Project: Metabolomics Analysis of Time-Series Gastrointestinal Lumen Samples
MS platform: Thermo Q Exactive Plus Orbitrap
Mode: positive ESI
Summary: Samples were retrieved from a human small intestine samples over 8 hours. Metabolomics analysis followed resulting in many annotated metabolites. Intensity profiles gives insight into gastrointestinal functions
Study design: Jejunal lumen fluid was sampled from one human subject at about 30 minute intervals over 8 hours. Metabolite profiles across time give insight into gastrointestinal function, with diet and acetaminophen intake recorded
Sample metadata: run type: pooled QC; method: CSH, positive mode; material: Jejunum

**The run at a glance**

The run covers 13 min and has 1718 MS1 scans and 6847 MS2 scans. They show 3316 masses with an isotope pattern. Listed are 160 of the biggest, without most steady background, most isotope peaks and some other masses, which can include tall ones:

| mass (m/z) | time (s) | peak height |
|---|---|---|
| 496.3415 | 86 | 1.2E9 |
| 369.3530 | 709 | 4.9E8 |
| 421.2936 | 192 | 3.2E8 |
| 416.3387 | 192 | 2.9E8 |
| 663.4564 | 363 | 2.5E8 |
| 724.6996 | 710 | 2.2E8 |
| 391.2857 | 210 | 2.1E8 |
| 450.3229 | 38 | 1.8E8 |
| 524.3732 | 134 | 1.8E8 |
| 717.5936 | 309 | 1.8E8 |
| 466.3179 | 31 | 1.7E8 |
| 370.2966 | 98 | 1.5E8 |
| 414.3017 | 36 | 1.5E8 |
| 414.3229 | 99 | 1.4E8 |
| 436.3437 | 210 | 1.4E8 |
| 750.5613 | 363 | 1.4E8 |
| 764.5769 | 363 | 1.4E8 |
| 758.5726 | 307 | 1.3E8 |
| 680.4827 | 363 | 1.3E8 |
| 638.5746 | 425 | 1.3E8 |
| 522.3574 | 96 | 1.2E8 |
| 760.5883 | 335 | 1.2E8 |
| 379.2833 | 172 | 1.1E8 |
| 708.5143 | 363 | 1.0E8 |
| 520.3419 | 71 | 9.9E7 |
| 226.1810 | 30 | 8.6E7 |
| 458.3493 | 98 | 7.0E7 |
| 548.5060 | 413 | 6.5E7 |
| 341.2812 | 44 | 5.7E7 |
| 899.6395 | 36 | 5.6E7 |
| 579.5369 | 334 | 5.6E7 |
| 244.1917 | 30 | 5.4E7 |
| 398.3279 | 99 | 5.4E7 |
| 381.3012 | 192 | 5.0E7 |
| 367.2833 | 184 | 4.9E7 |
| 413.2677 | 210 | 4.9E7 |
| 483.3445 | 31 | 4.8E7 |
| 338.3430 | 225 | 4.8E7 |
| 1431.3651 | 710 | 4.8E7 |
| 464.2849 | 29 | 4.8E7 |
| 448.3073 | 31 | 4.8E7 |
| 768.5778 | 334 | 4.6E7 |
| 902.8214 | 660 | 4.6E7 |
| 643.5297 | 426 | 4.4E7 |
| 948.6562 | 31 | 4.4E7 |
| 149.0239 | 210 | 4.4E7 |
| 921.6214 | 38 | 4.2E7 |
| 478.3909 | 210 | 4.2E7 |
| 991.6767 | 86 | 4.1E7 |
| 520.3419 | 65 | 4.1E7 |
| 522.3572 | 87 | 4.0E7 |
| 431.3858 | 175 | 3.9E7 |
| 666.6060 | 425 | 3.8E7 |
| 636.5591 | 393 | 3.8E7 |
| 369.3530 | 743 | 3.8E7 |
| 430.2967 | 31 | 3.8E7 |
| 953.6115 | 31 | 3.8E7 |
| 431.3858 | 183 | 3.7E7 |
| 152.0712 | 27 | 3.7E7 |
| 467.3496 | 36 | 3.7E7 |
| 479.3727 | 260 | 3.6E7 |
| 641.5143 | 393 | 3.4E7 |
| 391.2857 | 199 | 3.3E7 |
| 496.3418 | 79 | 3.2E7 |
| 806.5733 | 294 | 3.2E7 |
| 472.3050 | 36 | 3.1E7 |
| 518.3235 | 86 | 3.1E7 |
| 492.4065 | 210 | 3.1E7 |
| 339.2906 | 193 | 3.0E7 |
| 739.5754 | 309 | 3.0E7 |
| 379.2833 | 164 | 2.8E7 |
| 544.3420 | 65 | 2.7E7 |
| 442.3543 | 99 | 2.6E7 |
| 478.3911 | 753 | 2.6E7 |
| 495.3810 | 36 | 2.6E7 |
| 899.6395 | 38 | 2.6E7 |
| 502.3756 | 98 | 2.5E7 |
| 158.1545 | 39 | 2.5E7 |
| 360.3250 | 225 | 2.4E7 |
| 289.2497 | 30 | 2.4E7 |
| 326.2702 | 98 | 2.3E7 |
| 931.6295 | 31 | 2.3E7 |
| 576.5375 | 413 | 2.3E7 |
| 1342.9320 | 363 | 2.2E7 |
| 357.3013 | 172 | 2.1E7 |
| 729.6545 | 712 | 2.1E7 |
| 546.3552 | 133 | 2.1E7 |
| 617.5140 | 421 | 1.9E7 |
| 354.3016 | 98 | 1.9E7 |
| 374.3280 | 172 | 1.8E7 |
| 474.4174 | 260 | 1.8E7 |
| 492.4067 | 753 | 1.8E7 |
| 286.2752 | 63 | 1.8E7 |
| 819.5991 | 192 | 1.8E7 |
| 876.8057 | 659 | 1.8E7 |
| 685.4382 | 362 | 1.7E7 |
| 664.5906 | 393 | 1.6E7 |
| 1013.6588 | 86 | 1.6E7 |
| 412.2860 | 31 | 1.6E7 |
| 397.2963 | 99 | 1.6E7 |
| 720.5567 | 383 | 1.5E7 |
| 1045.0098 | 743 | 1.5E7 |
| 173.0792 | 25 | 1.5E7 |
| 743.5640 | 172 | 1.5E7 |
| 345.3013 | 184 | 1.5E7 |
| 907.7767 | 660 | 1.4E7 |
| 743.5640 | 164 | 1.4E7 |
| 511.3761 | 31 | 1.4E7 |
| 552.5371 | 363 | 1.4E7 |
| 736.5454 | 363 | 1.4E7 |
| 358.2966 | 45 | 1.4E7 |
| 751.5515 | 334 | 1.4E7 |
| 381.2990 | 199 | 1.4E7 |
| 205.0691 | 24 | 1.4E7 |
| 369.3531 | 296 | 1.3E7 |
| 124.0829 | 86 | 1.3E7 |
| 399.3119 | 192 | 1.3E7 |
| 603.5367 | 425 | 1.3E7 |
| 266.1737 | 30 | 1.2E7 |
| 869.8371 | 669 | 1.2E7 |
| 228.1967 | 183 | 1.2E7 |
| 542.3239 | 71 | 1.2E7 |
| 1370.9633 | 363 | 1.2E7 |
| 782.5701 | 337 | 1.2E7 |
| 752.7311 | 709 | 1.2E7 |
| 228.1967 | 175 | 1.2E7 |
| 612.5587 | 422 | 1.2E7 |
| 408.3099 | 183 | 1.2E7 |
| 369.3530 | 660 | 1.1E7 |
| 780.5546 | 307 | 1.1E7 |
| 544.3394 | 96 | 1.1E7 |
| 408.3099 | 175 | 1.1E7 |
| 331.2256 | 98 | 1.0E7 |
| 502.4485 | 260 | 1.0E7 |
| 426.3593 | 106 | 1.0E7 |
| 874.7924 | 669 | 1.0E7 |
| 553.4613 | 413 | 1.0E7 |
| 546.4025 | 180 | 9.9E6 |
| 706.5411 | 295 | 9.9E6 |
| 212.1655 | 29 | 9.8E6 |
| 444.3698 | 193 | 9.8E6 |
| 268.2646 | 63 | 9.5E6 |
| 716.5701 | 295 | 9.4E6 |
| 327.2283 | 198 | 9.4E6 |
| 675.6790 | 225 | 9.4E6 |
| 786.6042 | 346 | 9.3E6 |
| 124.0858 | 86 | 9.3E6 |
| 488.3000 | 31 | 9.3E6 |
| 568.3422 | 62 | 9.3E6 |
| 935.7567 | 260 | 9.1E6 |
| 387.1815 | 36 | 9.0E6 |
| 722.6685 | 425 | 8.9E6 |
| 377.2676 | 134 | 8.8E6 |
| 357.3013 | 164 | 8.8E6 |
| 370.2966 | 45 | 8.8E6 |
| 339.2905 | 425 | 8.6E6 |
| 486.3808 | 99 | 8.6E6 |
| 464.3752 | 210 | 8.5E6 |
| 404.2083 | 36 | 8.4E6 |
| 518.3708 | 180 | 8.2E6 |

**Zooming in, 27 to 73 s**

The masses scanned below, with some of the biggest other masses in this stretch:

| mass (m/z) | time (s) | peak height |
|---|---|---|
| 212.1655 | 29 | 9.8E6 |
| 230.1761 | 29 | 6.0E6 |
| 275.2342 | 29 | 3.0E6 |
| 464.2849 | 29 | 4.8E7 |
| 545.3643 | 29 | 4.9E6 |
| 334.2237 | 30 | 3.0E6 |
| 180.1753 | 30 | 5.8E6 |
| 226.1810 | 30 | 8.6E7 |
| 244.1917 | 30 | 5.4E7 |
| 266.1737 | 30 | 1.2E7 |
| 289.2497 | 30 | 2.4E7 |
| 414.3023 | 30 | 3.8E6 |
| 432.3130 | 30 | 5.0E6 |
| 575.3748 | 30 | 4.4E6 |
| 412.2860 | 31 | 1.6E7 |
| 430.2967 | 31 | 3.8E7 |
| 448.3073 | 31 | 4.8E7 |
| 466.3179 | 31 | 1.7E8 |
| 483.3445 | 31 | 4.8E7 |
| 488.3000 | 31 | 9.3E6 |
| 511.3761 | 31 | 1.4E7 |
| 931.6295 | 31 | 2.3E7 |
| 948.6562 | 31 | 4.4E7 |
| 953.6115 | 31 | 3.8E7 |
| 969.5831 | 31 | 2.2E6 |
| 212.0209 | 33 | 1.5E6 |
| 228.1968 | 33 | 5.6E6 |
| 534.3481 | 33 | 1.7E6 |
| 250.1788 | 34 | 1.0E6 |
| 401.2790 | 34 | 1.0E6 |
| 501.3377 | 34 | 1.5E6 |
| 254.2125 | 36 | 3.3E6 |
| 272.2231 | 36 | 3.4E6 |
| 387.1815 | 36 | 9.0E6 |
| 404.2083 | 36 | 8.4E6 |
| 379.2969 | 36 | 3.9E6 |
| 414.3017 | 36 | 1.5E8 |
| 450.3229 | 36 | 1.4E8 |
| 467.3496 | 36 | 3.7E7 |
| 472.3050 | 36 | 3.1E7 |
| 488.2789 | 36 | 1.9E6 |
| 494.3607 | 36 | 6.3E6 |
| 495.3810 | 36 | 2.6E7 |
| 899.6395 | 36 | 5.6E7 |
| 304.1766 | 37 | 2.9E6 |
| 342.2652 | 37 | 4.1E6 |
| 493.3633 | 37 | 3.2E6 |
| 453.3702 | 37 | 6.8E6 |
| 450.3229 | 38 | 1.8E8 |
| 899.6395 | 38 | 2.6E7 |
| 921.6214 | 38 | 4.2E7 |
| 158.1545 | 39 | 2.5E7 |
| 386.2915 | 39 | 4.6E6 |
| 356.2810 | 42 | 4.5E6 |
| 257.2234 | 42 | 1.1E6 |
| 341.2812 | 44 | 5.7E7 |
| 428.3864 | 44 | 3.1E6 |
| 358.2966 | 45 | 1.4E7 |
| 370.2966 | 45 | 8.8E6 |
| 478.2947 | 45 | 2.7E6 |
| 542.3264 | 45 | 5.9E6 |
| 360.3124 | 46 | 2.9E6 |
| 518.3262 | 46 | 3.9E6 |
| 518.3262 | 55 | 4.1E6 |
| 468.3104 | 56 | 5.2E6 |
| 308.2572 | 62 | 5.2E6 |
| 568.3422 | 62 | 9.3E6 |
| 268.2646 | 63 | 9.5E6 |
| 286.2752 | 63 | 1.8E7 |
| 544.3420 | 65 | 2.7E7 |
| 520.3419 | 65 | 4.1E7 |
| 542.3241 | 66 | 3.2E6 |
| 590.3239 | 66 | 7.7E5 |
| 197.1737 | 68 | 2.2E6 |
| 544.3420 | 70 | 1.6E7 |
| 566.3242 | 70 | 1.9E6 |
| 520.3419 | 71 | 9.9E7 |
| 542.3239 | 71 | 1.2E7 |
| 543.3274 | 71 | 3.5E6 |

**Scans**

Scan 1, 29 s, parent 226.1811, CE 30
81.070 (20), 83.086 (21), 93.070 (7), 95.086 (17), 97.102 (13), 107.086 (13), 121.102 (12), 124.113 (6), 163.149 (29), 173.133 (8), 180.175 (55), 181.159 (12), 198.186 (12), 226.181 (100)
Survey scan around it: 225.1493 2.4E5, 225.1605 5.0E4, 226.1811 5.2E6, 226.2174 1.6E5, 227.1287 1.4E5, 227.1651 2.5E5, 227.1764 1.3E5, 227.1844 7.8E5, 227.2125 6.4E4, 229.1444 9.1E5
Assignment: Level 3: related to the [M+H-H2O]+ ion of Brassylic acid, O=C(O)CCCCCCCCCCCC(=O)O, with +HN -O (-0.9840 Da). Ion formula C13H24NO2+. Probably O replaced by NH (such as acid to amide); the site is not known. The scaffold is a hypothesis.
Peak assignments: 226.181 C13H24NO2+ (precursor); 181.159 C12H21O+ loss of CH3NO; 180.175 C12H22N+ loss of CH2O2; 173.133 C13H17+ loss of 2 H2O + NH3; 163.149 C12H19+ loss of CH5NO2; 124.113 C8H14N+; 121.102 C9H13+; 107.086 C8H11+; 97.102 C7H13+; 95.086 C7H11+; 93.070 C7H9+; 83.086 C6H11+; 81.070 C6H9+

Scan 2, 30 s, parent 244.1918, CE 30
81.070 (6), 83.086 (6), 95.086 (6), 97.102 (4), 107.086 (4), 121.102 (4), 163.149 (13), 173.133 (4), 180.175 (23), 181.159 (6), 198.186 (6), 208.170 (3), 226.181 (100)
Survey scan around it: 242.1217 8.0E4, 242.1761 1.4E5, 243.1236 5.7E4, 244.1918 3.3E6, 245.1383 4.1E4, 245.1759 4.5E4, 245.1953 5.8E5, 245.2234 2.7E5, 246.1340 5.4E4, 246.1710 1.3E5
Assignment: Ion C13H26NO3+, likely [M+H]+ of C13H25NO3; structure open. Confidence 0.99. Class: Fatty Acyls.
Candidates for C13H25NO3 [M+H]+, with the chance of each: 13-amino-13-oxotridecanoic acid, NC(=O)CCCCCCCCCCCC(=O)O (in silico) (0.21); not listed (0.79)
Peak assignments: 226.181 C13H24NO2+ loss of H2O; 198.186 C12H24NO+ loss of CH2O2; 181.159 C12H21O+ loss of CH5NO2; 180.175 C12H22N+ loss of CH2O2 + H2O; 173.133 C13H17+; 163.149 C12H19+; 107.086 C8H11+; 97.102 C7H13+; 95.086 C7H11+; 83.086 C6H11+; 81.070 C6H9+

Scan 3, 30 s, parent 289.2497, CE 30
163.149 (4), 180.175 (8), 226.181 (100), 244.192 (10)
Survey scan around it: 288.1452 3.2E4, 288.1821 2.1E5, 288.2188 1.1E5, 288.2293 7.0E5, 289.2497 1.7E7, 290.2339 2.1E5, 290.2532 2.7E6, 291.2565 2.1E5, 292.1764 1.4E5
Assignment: Ion formula probably C15H33N2O3+. Confidence 0.61.
Peak assignments: 244.192 C13H26NO3+ loss of C2H7N; 226.181 C13H24NO2+; 180.175 C12H22N+

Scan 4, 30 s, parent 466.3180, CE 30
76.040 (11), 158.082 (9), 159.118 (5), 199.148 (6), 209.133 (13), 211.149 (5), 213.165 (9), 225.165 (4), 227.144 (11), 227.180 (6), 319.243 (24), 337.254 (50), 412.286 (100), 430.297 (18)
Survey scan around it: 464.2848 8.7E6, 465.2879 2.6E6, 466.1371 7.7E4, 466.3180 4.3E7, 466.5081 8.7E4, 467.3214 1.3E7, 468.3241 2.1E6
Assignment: [M+H]+ of glycocholic acid (C26H43NO6); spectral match. CC(CCC(=O)NCC(=O)O)C1CCC2C3C(O)CC4CC(O)CCC4(C)C3CC(O)C12C No standard was run, so an isomer is possible.
Peak assignments: 430.297 C26H40NO4+ loss of 2 H2O; 412.286 C26H38NO3+ loss of 3 H2O; 337.254 C24H33O+; 319.243 C24H31+; 227.180 C17H23+; 227.144 C16H19O+; 225.165 C17H21+; 213.165 C16H21+; 211.149 C16H19+; 209.133 C16H17+; 199.148 C15H19+; 159.118 C12H15+; 158.082 C7H12NO3+; 76.040 C2H6NO2+

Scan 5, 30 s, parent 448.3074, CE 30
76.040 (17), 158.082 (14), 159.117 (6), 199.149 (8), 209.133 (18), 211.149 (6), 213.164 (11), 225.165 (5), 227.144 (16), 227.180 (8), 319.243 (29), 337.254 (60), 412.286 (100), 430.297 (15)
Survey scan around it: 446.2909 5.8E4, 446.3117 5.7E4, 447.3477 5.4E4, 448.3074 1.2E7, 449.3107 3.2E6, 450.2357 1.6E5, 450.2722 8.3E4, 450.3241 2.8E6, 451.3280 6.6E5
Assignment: Comes out with scan 4, and the two masses fit one molecule, C26H43NO6, as [M+H]+ there and [M+H-H2O]+ here. The ion is then C26H42NO5+.
Peak assignments: 430.297 C26H40NO4+ loss of H2O; 412.286 C26H38NO3+ loss of 2 H2O; 337.254 C24H33O+; 319.243 C24H31+; 227.180 C17H23+; 227.144 C16H19O+; 225.165 C17H21+; 213.164 C16H21+; 211.149 C16H19+; 209.133 C16H17+; 199.149 C15H19+; 159.117 C12H15+; 158.082 C7H12NO3+; 76.040 C2H6NO2+

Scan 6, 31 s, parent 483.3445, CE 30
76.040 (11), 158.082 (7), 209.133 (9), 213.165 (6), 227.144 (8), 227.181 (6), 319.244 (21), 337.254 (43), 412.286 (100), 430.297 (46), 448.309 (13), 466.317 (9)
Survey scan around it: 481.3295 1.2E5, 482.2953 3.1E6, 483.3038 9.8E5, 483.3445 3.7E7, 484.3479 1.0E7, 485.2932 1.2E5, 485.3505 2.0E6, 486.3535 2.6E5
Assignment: Elutes with scan 4, and the two masses fit one molecule, C26H43NO6, as [M+H]+ there and [M+NH4]+ here. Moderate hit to glycocholic acid, CC(CCC(=O)NCC(=O)O)C1CCC2C3C(O)CC4CC(O)CCC4(C)C3CC(O)C12C; C26H43NO6 as [M+NH4]+. The formula is firmer than the structure.
Peak assignments: 412.286 C26H38NO3+; 337.254 C24H33O+; 319.244 C24H31+; 227.144 C16H19O+; 213.165 C16H21+; 209.133 C16H17+; 158.082 C7H12NO3+; 76.040 C2H6NO2+

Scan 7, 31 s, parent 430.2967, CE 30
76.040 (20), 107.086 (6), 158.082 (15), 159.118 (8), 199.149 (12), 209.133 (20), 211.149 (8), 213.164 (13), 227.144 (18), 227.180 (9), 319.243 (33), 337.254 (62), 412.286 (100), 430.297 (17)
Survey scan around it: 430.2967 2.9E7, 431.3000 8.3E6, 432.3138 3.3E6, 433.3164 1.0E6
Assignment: Elutes with scan 4, and together they fit one molecule, C26H43NO6, as [M+H]+ there and [M+H-2H2O]+ here. The ion is then C26H40NO4+.
Peak assignments: 430.297 C26H40NO4+ (precursor); 412.286 C26H38NO3+ loss of H2O; 337.254 C24H33O+ loss of C2H7NO3; 319.243 C24H31+; 227.180 C17H23+; 227.144 C16H19O+; 213.164 C16H21+; 211.149 C16H19+; 209.133 C16H17+; 199.149 C15H19+; 159.118 C12H15+; 158.082 C7H12NO3+; 107.086 C8H11+; 76.040 C2H6NO2+

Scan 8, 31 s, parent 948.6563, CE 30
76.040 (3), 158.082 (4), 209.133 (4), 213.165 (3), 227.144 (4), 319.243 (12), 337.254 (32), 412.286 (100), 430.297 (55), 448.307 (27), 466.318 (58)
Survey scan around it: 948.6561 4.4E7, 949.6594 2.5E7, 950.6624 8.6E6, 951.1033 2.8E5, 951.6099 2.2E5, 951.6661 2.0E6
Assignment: Comes out with scan 4, and the two masses fit one molecule, C26H43NO6, as [M+H]+ there and [2M+NH4]+ here. Tentatively glycocholic acid, CC(CCC(=O)NCC(=O)O)C1CCC2C3C(O)CC4CC(O)CCC4(C)C3CC(O)C12C (C26H43NO6, [2M+NH4]+). Confidence 0.68. Class: Steroids and steroid derivatives. This ion alone may not settle the call.
Peak assignments: 466.318 C26H44NO6+; 448.307 C26H42NO5+; 430.297 C26H40NO4+; 412.286 C26H38NO3+; 337.254 C24H33O+; 319.243 C24H31+; 227.144 C16H19O+

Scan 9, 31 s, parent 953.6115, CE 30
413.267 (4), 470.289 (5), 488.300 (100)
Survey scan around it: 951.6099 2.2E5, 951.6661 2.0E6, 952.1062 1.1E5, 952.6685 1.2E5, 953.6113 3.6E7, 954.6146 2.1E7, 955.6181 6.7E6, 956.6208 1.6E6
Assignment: Appears at about the same time as scan 4, and the two masses fit one molecule, C26H43NO6, as [M+H]+ there and [2M+Na]+ here. The ion is then C52H86N2NaO12+.
Peak assignments: 488.300 C26H43NNaO6+; 470.289 C26H41NNaO5+

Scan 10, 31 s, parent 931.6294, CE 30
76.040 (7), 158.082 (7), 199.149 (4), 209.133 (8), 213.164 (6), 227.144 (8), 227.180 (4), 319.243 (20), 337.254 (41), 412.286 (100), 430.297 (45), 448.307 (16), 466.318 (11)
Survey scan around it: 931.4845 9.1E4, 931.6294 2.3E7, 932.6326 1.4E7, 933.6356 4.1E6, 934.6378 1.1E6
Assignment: Elutes with scan 4, and the two masses fit one molecule, C26H43NO6, as [M+H]+ there and [2M+H]+ here. The ion is then C52H87N2O12+.
Peak assignments: 466.318 C26H44NO6+; 448.307 C26H42NO5+; 430.297 C26H40NO4+; 412.286 C26H38NO3+; 337.254 C24H33O+; 319.243 C24H31+; 227.180 C17H23+; 227.144 C16H19O+; 213.164 C16H21+; 209.133 C16H17+; 199.149 C15H19+; 158.082 C7H12NO3+; 76.040 C2H6NO2+

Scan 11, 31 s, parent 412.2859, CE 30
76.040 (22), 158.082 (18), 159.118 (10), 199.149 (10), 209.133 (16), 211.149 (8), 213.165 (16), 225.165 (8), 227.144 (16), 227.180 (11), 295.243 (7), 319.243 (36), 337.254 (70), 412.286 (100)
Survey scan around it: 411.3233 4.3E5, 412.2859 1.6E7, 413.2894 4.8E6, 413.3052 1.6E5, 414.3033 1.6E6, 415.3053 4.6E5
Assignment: Appears at about the same time as scan 4, whose fragments include this mass, so it may be a piece broken off in the ion source. Going by this scan only: The ion is C26H38NO3+. Confidence 0.99. Class: Steroids and steroid derivatives. May be an in-source fragment.
Peak assignments: 412.286 C26H38NO3+ (precursor); 337.254 C24H33O+ loss of C2H5NO2; 319.243 C24H31+ loss of C2H7NO3; 295.243 C22H31+; 227.180 C17H23+; 227.144 C16H19O+; 225.165 C17H21+; 213.165 C16H21+; 211.149 C16H19+; 209.133 C16H17+; 199.149 C15H19+; 159.118 C12H15+; 158.082 C7H12NO3+; 76.040 C2H6NO2+

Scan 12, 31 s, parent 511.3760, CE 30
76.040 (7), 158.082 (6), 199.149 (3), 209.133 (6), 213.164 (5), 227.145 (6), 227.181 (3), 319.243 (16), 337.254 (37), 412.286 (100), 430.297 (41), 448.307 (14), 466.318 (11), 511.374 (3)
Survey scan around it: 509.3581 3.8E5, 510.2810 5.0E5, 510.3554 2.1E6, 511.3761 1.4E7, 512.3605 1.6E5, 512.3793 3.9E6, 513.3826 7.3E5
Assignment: Ion C28H51N2O6+, likely [M+NH4]+ of C28H47NO6; structure open. Confidence 0.84. Class: Steroids and steroid derivatives.
Peak assignments: 511.374 C28H51N2O6+ (precursor); 466.318 C26H44NO6+ loss of C2H7N; 448.307 C26H42NO5+; 430.297 C26H40NO4+; 412.286 C26H38NO3+; 227.145 C16H19O+; 213.164 C16H21+; 209.133 C16H17+; 158.082 C7H12NO3+; 76.040 C2H6NO2+

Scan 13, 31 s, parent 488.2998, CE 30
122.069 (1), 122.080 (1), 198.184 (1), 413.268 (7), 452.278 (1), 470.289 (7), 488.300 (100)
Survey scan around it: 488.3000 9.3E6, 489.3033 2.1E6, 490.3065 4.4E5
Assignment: Appears at about the same time as scan 4, and together they fit one molecule, C26H43NO6, as [M+H]+ there and [M+Na]+ here. Likely glycocholic acid, CC(CCC(=O)NCC(=O)O)C1CCC2C3C(O)CC4CC(O)CCC4(C)C3CC(O)C12C or a close isomer (C26H43NO6, [M+Na]+). Confidence 0.78. Class: Steroids and steroid derivatives.
Candidates for C26H43NO6 [M+Na]+, with the chance of each: glycocholic acid, CC(CCC(=O)NCC(=O)O)C1CCC2C3C(O)CC4CC(O)CCC4(C)C3CC(O)C12C (0.37); CC(CCC(=O)NCC(=O)O)C1CCC2C3CC(O)C4CC(O)CCC4(C)C3CC(O)C12C (0.11); CC(CCC(=O)NCC(=O)O)C1CCC2C3(O)CCC4CC(O)CCC4(C)C3CC(O)C12C (0.05); not listed (0.47)
Peak assignments: 488.300 C26H43NNaO6+ (precursor); 470.289 C26H41NNaO5+ loss of H2O; 413.268 C24H38NaO4+ loss of C2H5NO2

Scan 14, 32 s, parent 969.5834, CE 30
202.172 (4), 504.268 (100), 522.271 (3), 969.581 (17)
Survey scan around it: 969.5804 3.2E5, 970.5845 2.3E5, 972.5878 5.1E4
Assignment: Comes out with scan 4, and together they fit one molecule, C26H43NO6, as [M+H]+ there and [2M+K]+ here. So this ion is probably C52H86KN2O12+.
Peak assignments: 969.581 C52H86KN2O12+ (precursor); 504.268 C33H39KNO+

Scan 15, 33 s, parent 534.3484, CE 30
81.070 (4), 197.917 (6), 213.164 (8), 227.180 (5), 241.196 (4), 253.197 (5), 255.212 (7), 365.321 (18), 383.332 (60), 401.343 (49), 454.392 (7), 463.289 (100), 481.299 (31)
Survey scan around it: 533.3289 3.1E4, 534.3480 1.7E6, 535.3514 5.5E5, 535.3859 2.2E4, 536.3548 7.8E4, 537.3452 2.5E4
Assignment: Ion C27H52NO7S+, likely [M+NH4]+ of C27H48O7S; structure open. Confidence 0.97.
Candidates for C27H48O7S [M+NH4]+, with the chance of each: CC(CCCC(C)C1CCC2C3C(O)CC4CC(O)CCC4(C)C3CC(O)C12C)COS(=O)(=O)O (in silico) (0.13); not listed (0.87)
Peak assignments: 481.299 C27H45O5S+ loss of 2 H2O + NH3; 463.289 C27H43O4S+; 454.392 C27H52NO4+ loss of SO3; 255.212 C19H27+; 241.196 C18H25+; 227.180 C17H23+; 213.164 C16H21+; 81.070 C6H9+

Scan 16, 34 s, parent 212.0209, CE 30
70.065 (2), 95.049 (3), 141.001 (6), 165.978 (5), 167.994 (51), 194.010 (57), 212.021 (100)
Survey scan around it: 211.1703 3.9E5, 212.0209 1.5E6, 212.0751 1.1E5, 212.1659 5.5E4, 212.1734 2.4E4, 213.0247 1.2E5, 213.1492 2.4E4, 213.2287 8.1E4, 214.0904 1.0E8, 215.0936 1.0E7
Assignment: Likely 2-(1,3-benzothiazol-2-ylsulfanyl)ethanol, OCCSc1nc2ccccc2s1 (C9H9NOS2, [M+H]+). Confidence 0.79. Class: Benzothiazoles.
Candidates for C9H9NOS2 [M+H]+, with the chance of each: 2-(1,3-benzothiazol-2-ylsulfanyl)ethanol, OCCSc1nc2ccccc2s1 (0.79); not listed (0.21)
Peak assignments: 212.021 C9H10NOS2+ (precursor); 194.010 C9H8NS2+ loss of H2O; 167.994 C7H6NS2+ loss of C2H4O; 165.978 C7H4NS2+ loss of C2H6O; 95.049 C6H7O+

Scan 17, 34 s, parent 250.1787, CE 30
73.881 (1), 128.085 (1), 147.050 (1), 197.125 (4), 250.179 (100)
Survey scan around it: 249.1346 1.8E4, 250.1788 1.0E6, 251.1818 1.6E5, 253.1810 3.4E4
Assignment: The ion is C13H25NNaO2+. This ion alone may not settle the call.

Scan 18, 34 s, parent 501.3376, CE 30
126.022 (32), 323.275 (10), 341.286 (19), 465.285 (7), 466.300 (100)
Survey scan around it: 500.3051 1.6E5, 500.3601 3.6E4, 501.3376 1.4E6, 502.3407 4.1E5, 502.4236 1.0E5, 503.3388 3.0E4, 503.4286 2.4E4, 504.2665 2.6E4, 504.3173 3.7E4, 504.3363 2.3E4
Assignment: Likely Taurolithocholic acid, CC(CCC(=O)NCCS(=O)(=O)O)C1CCC2C3CCC4CC(O)CCC4(C)C3CCC12C (C26H45NO5S, [M+NH4]+). Confidence 0.75.
Candidates for C26H45NO5S [M+NH4]+, with the chance of each: Taurolithocholic acid, CC(CCC(=O)NCCS(=O)(=O)O)C1CCC2C3CCC4CC(O)CCC4(C)C3CCC12C (0.75); not listed (0.25)
Peak assignments: 466.300 C26H44NO4S+ loss of H2O + NH3; 341.286 C24H37O+; 323.275 C24H35+; 126.022 C2H8NO3S+

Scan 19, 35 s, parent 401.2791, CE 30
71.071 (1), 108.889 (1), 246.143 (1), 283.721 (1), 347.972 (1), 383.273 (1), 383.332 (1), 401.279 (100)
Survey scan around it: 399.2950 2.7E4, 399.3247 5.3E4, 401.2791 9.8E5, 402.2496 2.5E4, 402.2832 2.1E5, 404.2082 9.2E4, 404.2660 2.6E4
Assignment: The ion is C22H38N2NaO3+. This ion alone may not settle the call.

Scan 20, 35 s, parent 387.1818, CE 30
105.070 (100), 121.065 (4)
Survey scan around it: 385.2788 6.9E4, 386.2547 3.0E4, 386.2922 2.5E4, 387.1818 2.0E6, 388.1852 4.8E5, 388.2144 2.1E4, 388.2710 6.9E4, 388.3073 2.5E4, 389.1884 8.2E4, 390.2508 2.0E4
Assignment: Tentatively Cc1ccc(C2OC3COC(c4ccc(C)cc4)OC3C(C(O)CO)O2)cc1 (C22H26O6, [M+H]+). Confidence 0.66.
Candidates for C22H26O6 [M+H]+, with the chance of each: Cc1ccc(C2OC3COC(c4ccc(C)cc4)OC3C(C(O)CO)O2)cc1 (0.66); Cc1ccccc1C1OC2COC(c3ccccc3C)OC2C(C(O)CO)O1 (0.03); not listed (0.31)
Peak assignments: 121.065 C8H9O+; 105.070 C8H9+

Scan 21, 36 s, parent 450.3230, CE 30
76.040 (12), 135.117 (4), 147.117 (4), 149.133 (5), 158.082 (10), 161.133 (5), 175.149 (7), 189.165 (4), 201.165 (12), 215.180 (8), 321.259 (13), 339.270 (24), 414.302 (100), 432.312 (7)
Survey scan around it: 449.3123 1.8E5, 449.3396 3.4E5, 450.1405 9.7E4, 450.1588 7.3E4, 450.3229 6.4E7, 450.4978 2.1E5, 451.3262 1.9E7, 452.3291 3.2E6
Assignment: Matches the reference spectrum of Glycoursodeoxycholic acid. Formula C26H43NO5, ion [M+H]+, structure CC(CCC(=O)NCC(=O)O)C1CCC2C3C(O)CC4CC(O)CCC4(C)C3CCC12C. Ambiguous: glycodeoxycholic acid (CC(CCC(=O)NCC(=O)O)C1CCC2C3CCC4CC(O)CCC4(C)C3CC(O)C12C) fits too.
Peak assignments: 432.312 C26H42NO4+ loss of H2O; 414.302 C26H40NO3+ loss of 2 H2O; 339.270 C24H35O+; 321.259 C24H33+; 215.180 C16H23+; 201.165 C15H21+; 189.165 C14H21+; 175.149 C13H19+; 161.133 C12H17+; 158.082 C7H12NO3+; 149.133 C11H17+; 147.117 C11H15+; 135.117 C10H15+; 76.040 C2H6NO2+

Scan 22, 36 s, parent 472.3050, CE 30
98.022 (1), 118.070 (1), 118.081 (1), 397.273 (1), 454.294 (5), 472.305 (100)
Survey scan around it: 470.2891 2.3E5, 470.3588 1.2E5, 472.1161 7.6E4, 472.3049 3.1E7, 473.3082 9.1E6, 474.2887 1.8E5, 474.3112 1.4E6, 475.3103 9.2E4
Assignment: Elutes with scan 21, and together they fit one molecule, C26H43NO5, as [M+H]+ there and [M+Na]+ here. From this scan alone: Tentatively glycodeoxycholic acid, CC(CCC(=O)NCC(=O)O)C1CCC2C3CCC4CC(O)CCC4(C)C3CC(O)C12C (C26H43NO5, [M+Na]+). Confidence 0.55. Class: Steroids and steroid derivatives.
Candidates for C26H43NO5 [M+Na]+, with the chance of each: glycodeoxycholic acid, CC(CCC(=O)NCC(=O)O)C1CCC2C3CCC4CC(O)CCC4(C)C3CC(O)C12C (0.55); Glycoursodeoxycholic acid, CC(CCC(=O)NCC(=O)O)C1CCC2C3C(O)CC4CC(O)CCC4(C)C3CCC12C (0.07); Glycohyodeoxycholic acid, CC(CCC(=O)NCC(=O)O)C1CCC2C3CC(O)C4CC(O)CCC4(C)C3CCC12C (0.04); not listed (0.34)
Peak assignments: 472.305 C26H43NNaO5+ (precursor); 454.294 C26H41NNaO4+ loss of H2O; 397.273 C24H38NaO3+ loss of C2H5NO2; 98.022 C2H5NNaO2+

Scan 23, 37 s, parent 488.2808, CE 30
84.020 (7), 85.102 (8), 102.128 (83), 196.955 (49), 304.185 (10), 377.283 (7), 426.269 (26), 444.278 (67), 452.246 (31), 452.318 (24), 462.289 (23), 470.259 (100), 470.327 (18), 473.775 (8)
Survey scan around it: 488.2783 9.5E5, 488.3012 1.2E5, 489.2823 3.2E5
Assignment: Comes out with scan 21, and the two masses fit one molecule, C26H43NO5, as [M+H]+ there and [M+K]+ here. Without that clue: Fragments with one fitting formula: 102.128 C6H16N+, 85.102 C6H13+. No formula scored well. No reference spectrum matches.

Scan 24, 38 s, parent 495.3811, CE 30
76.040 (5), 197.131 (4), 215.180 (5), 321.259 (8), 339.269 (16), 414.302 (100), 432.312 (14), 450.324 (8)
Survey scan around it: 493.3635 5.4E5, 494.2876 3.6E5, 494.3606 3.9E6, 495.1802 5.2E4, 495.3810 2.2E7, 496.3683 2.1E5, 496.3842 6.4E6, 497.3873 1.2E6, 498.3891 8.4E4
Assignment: Ion C28H51N2O5+, likely [M+NH4]+ of C28H47NO5; structure open. Confidence 0.74.
Candidates for C28H47NO5 [M+NH4]+, with the chance of each: CCOC(=O)CNC(=O)CCC(C)C1CCC2C3CCC4CC(O)CCC4(C)C3CC(O)C12C (0.06); CCOC(=O)CNC(=O)CCC(C)C1CCC2C3C(O)CC4CC(O)CCC4(C)C3CCC12C (0.06); CCOC1CCC2(C)C(C1)CC(O)C1C2CCC2(C)C(C(C)CCC(=O)NCC(=O)O)CCC12 (in silico) (0.03); not listed (0.85)
Peak assignments: 450.324 C26H44NO5+ loss of C2H7N; 432.312 C26H42NO4+; 414.302 C26H40NO3+; 215.180 C16H23+; 76.040 C2H6NO2+

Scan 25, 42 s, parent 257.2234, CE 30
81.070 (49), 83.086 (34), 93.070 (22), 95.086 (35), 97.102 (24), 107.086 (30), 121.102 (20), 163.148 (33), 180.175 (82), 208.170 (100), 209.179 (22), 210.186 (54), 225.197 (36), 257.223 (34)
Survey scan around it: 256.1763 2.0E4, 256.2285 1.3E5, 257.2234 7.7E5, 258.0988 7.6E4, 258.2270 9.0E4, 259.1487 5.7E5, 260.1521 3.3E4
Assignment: Ion formula probably C14H29N2O2+. The call may need more than this one scan. Confidence 0.80.
Candidates, with the chance of each: tetradecanediamide, NC(=O)CCCCCCCCCCCCC(N)=O as [M+H]+ (0.32); 13-cyanotridecanoic acid, N#CCCCCCCCCCCCCC(=O)O as [M+NH4]+ (0.05); not listed (0.63)
Peak assignments: 257.223 C14H29N2O2+ (precursor); 225.197 C13H25N2O+ loss of CH4O; 210.186 C13H24NO+ loss of CH5NO; 208.170 C13H22NO+; 180.175 C12H22N+ loss of C2H7NO2; 163.148 C12H19+; 121.102 C9H13+; 107.086 C8H11+; 97.102 C7H13+; 95.086 C7H11+; 93.070 C7H9+; 83.086 C6H11+; 81.070 C6H9+

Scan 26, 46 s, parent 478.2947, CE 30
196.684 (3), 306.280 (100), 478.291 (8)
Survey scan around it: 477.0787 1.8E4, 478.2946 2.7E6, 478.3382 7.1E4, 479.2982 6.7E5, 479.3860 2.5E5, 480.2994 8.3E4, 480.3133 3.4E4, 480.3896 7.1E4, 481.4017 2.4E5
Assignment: Ion C23H45NO7P+, likely [M+H]+ of C23H44NO7P; structure open. This scan alone may not settle the call. Confidence 0.73.
Candidates for C23H44NO7P [M+H]+, with the chance of each: GP-NAE 18:2, CCCCCC=CCC=CCCCCCCCC(=O)NCCOP(=O)(O)OCC(O)CO (0.31); not listed (0.69)
Peak assignments: 478.291 C23H45NO7P+ (precursor); 306.280 C20H36NO+

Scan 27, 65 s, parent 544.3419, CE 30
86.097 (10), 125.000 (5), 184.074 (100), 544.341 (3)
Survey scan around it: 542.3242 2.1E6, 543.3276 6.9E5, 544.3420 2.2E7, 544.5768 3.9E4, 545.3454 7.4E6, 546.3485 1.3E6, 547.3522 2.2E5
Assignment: Tentatively the lipid LPC 20:4 (C28H50NO7P, [M+H]+). Confidence 0.53.
Peak assignments: 544.341 C28H51NO7P+ (precursor); 184.074 C5H15NO4P+; 125.000 C2H6O4P+; 86.097 C5H12N+

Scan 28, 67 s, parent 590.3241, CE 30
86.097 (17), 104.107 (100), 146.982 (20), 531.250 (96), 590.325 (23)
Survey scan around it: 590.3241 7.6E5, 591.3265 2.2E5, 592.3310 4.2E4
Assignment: Tentatively the lipid LPC 22:6 (C30H50NO7P, [M+Na]+). Confidence 0.67.
Peak assignments: 590.325 C30H50NNaO7P+ (precursor); 531.250 C27H41NaO7P+ loss of C3H9N; 146.982 C2H5NaO4P+; 104.107 C5H14NO+; 86.097 C5H12N+

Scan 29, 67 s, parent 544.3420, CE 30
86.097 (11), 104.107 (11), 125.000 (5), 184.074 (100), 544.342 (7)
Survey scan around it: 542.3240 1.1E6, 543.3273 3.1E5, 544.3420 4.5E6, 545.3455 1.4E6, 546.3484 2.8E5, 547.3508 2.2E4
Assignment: LPC 20:4, C28H50NO7P, [M+H]+; lysophosphatidylcholine by its class-specific fragments. The chain is known only by its carbons and double bonds.
Peak assignments: 544.342 C28H51NO7P+ (precursor); 184.074 C5H15NO4P+; 125.000 C2H6O4P+; 104.107 C5H14NO+; 86.097 C5H12N+

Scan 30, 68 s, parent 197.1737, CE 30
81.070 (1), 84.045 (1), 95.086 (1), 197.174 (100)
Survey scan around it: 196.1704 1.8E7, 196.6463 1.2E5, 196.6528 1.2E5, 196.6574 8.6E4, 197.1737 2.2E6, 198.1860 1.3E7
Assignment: The ion is C12H22NO+. What was isolated is the M+1 isotope of that ion. Confidence 0.98.

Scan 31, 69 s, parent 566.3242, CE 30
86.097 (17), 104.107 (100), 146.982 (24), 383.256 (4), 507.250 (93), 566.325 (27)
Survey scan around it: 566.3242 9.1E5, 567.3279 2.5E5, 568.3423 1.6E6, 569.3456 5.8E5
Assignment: Elutes with scan 29, and together they fit one molecule, C28H50NO7P, as [M+H]+ there and [M+Na]+ here. Tentatively the lipid LPC 20:4 (C28H50NO7P, [M+Na]+). Confidence 0.54.
Peak assignments: 566.325 C28H50NNaO7P+ (precursor); 507.250 C25H41NaO7P+ loss of C3H9N; 146.982 C2H5NaO4P+; 104.107 C5H14NO+; 86.097 C5H12N+

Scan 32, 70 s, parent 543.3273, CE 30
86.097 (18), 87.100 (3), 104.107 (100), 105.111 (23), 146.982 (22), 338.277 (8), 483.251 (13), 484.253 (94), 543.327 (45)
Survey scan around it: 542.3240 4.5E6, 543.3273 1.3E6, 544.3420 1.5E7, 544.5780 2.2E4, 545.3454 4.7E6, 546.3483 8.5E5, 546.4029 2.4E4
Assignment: Likely the lipid LPC 18:2 (C26H50NO7P, [M+Na]+). What was isolated is the M+1 isotope of that ion. Confidence 0.87.

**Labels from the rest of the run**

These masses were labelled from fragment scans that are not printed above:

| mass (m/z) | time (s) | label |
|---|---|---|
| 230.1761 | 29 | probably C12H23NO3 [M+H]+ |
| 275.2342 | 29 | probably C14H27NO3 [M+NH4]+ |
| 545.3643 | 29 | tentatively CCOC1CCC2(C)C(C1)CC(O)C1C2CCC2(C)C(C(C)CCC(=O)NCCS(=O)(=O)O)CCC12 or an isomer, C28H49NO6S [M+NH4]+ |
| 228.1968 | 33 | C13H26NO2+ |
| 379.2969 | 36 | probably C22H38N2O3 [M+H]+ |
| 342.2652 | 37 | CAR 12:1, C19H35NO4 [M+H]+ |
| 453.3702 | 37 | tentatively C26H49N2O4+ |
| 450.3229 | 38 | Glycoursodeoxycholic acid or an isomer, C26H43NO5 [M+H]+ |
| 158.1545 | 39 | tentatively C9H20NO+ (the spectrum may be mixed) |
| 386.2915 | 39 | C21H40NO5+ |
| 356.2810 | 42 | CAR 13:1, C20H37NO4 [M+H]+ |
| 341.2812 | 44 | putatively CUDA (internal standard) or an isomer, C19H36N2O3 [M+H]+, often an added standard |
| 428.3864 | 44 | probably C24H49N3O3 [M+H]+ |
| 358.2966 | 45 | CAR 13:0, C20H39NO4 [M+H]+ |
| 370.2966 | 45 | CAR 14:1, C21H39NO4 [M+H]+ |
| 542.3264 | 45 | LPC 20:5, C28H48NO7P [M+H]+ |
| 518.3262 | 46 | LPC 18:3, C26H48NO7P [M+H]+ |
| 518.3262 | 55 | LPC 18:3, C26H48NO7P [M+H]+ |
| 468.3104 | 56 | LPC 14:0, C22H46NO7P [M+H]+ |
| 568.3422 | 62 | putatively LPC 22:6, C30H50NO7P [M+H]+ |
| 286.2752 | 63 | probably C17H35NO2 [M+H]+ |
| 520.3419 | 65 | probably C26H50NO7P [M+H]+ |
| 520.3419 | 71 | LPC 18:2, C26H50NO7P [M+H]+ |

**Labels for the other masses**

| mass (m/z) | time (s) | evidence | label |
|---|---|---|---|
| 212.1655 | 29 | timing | probably [M+H-H2O]+ of the molecule that gives 230.1761 (C12H23NO3) |
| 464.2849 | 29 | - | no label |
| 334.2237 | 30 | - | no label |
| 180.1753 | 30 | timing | probably an in-source fragment of the molecule that gives 244.1917 (C13H25NO3) |
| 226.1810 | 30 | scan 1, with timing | probably [M+H-H2O]+ of the molecule that gives 244.1917 (C13H25NO3) |
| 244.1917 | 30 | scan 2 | probably C13H25NO3 [M+H]+ |
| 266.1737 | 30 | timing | probably [M+Na]+ of the molecule that gives 244.1917 (C13H25NO3) |
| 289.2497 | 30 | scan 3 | tentatively C15H33N2O3+ |
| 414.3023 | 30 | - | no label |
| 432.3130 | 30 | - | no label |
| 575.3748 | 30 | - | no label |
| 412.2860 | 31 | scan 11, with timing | C26H38NO3+, probably an in-source fragment of the molecule that gives 466.3179 (putatively glycocholic acid) |
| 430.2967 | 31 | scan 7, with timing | probably [M+H-2H2O]+ of the molecule that gives 466.3179 (putatively glycocholic acid) |
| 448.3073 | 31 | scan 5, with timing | probably [M+H-H2O]+ of the molecule that gives 466.3179 (putatively glycocholic acid) |
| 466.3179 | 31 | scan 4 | putatively glycocholic acid, C26H43NO6 [M+H]+ |
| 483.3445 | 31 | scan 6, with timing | probably [M+NH4]+ of the molecule that gives 466.3179 (putatively glycocholic acid) |
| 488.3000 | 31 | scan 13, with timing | probably [M+Na]+ of the molecule that gives 466.3179 (putatively glycocholic acid) |
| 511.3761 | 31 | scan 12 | probably C28H47NO6 [M+NH4]+ |
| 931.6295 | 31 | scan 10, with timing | probably [2M+H]+ of the molecule that gives 466.3179 (putatively glycocholic acid) |
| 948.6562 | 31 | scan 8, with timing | probably [2M+NH4]+ of the molecule that gives 466.3179 (putatively glycocholic acid) |
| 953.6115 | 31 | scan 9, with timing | probably [2M+Na]+ of the molecule that gives 466.3179 (putatively glycocholic acid) |
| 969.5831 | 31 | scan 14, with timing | probably [2M+K]+ of the molecule that gives 466.3179 (putatively glycocholic acid) |
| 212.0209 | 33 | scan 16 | likely 2-(1,3-benzothiazol-2-ylsulfanyl)ethanol, C9H9NOS2 [M+H]+, usually a lab contaminant |
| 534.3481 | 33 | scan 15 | probably C27H48O7S [M+NH4]+ |
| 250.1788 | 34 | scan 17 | probably C13H25NNaO2+ |
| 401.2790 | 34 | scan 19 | probably C22H38N2NaO3+ |
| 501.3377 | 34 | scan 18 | likely Taurolithocholic acid, C26H45NO5S [M+NH4]+ |
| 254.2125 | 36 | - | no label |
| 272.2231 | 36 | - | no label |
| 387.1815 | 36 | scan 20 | tentatively Cc1ccc(C2OC3COC(c4ccc(C)cc4)OC3C(C(O)CO)O2)cc1, C22H26O6 [M+H]+ |
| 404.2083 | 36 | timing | probably [M+NH4]+ of the molecule that gives 387.1815 (C22H26O6) |
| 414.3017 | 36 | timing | probably [M+H-2H2O]+ of the molecule that gives 450.3229 (putatively Glycoursodeoxycholic acid or an isomer) |
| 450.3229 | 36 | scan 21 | putatively Glycoursodeoxycholic acid or an isomer, C26H43NO5 [M+H]+ |
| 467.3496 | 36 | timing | probably [M+NH4]+ of the molecule that gives 450.3229 (putatively Glycoursodeoxycholic acid or an isomer) |
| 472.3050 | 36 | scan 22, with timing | tentatively glycodeoxycholic acid, C26H43NO5 [M+Na]+, though it may just be [M+Na]+ of the molecule that gives 450.3229 (putatively Glycoursodeoxycholic acid or an isomer) |
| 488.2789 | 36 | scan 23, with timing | probably [M+K]+ of the molecule that gives 450.3229 (putatively Glycoursodeoxycholic acid or an isomer) |
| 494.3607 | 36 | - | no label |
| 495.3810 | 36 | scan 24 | probably C28H47NO5 [M+NH4]+ |
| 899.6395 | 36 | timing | probably [2M+H]+ of the molecule that gives 450.3229 (putatively Glycoursodeoxycholic acid or an isomer) |
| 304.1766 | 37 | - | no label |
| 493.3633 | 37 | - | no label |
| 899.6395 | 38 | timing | probably [2M+H]+ of the molecule that gives 450.3229 (Glycoursodeoxycholic acid or an isomer) |
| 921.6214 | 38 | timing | probably [2M+Na]+ of the molecule that gives 450.3229 (Glycoursodeoxycholic acid or an isomer) |
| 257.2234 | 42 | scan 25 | tentatively C14H29N2O2+ |
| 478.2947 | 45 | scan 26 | probably C23H44NO7P [M+H]+ |
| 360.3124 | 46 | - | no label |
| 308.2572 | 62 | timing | probably [M+Na]+ of the molecule that gives 286.2752 (C17H35NO2) |
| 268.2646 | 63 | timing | probably [M+H-H2O]+ of the molecule that gives 286.2752 (C17H35NO2) |
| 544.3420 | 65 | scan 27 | tentatively LPC 20:4, C28H50NO7P [M+H]+ |
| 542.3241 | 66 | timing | probably [M+Na]+ of the molecule that gives 520.3419 (C26H50NO7P) |
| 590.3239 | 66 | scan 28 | tentatively LPC 22:6, C30H50NO7P [M+Na]+ |
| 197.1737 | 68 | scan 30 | perhaps an isotope peak of C12H22NO+ |
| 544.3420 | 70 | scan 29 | LPC 20:4, C28H50NO7P [M+H]+ |
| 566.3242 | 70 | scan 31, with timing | probably [M+Na]+ of the molecule that gives 544.3420 (LPC 20:4) |
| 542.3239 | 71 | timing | probably [M+Na]+ of the molecule that gives 520.3419 (LPC 18:2) |
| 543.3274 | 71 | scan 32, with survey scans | probably an isotope peak of 542.3239 |

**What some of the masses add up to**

- At 29 s, 2 masses probably come from one molecule, C12H23NO3: 230.1761 [M+H]+ and 212.1655 [M+H-H2O]+.
- At 30 s, 4 masses probably come from one molecule, C13H25NO3: 244.1917 [M+H]+, 266.1737 [M+Na]+, 226.1810 [M+H-H2O]+ and 180.1753 fragment.
- At 31 s, 10 masses probably come from one molecule, putatively glycocholic acid (C26H43NO6): 466.3179 [M+H]+, 488.3000 [M+Na]+, 483.3445 [M+NH4]+, 448.3073 [M+H-H2O]+, 430.2967 [M+H-2H2O]+, 931.6295 [2M+H]+, 953.6115 [2M+Na]+, 948.6562 [2M+NH4]+, 969.5831 [2M+K]+ and 412.2860 fragment.
- At 36 s, 2 masses probably come from one molecule, tentatively Cc1ccc(C2OC3COC(c4ccc(C)cc4)OC3C(C(O)CO)O2)cc1 (C22H26O6): 387.1815 [M+H]+ and 404.2083 [M+NH4]+.
- At 36 s, 5 masses probably come from one molecule, putatively Glycoursodeoxycholic acid or an isomer (C26H43NO5): 450.3229 [M+H]+, 467.3496 [M+NH4]+, 488.2789 [M+K]+, 414.3017 [M+H-2H2O]+ and 899.6395 [2M+H]+.
- At 38 s, 3 masses probably come from one molecule, Glycoursodeoxycholic acid or an isomer (C26H43NO5): 450.3229 [M+H]+, 899.6395 [2M+H]+ and 921.6214 [2M+Na]+.
- At 63 s, 3 masses probably come from one molecule, C17H35NO2: 286.2752 [M+H]+, 308.2572 [M+Na]+ and 268.2646 [M+H-H2O]+.
- At 65 s, 2 masses probably come from one molecule, C26H50NO7P: 520.3419 [M+H]+ and 542.3241 [M+Na]+.
- At 70 s, 2 masses probably come from one molecule, LPC 20:4 (C28H50NO7P): 544.3420 [M+H]+ and 566.3242 [M+Na]+.
- At 71 s, 2 masses probably come from one molecule, LPC 18:2 (C26H50NO7P): 520.3419 [M+H]+ and 542.3239 [M+Na]+.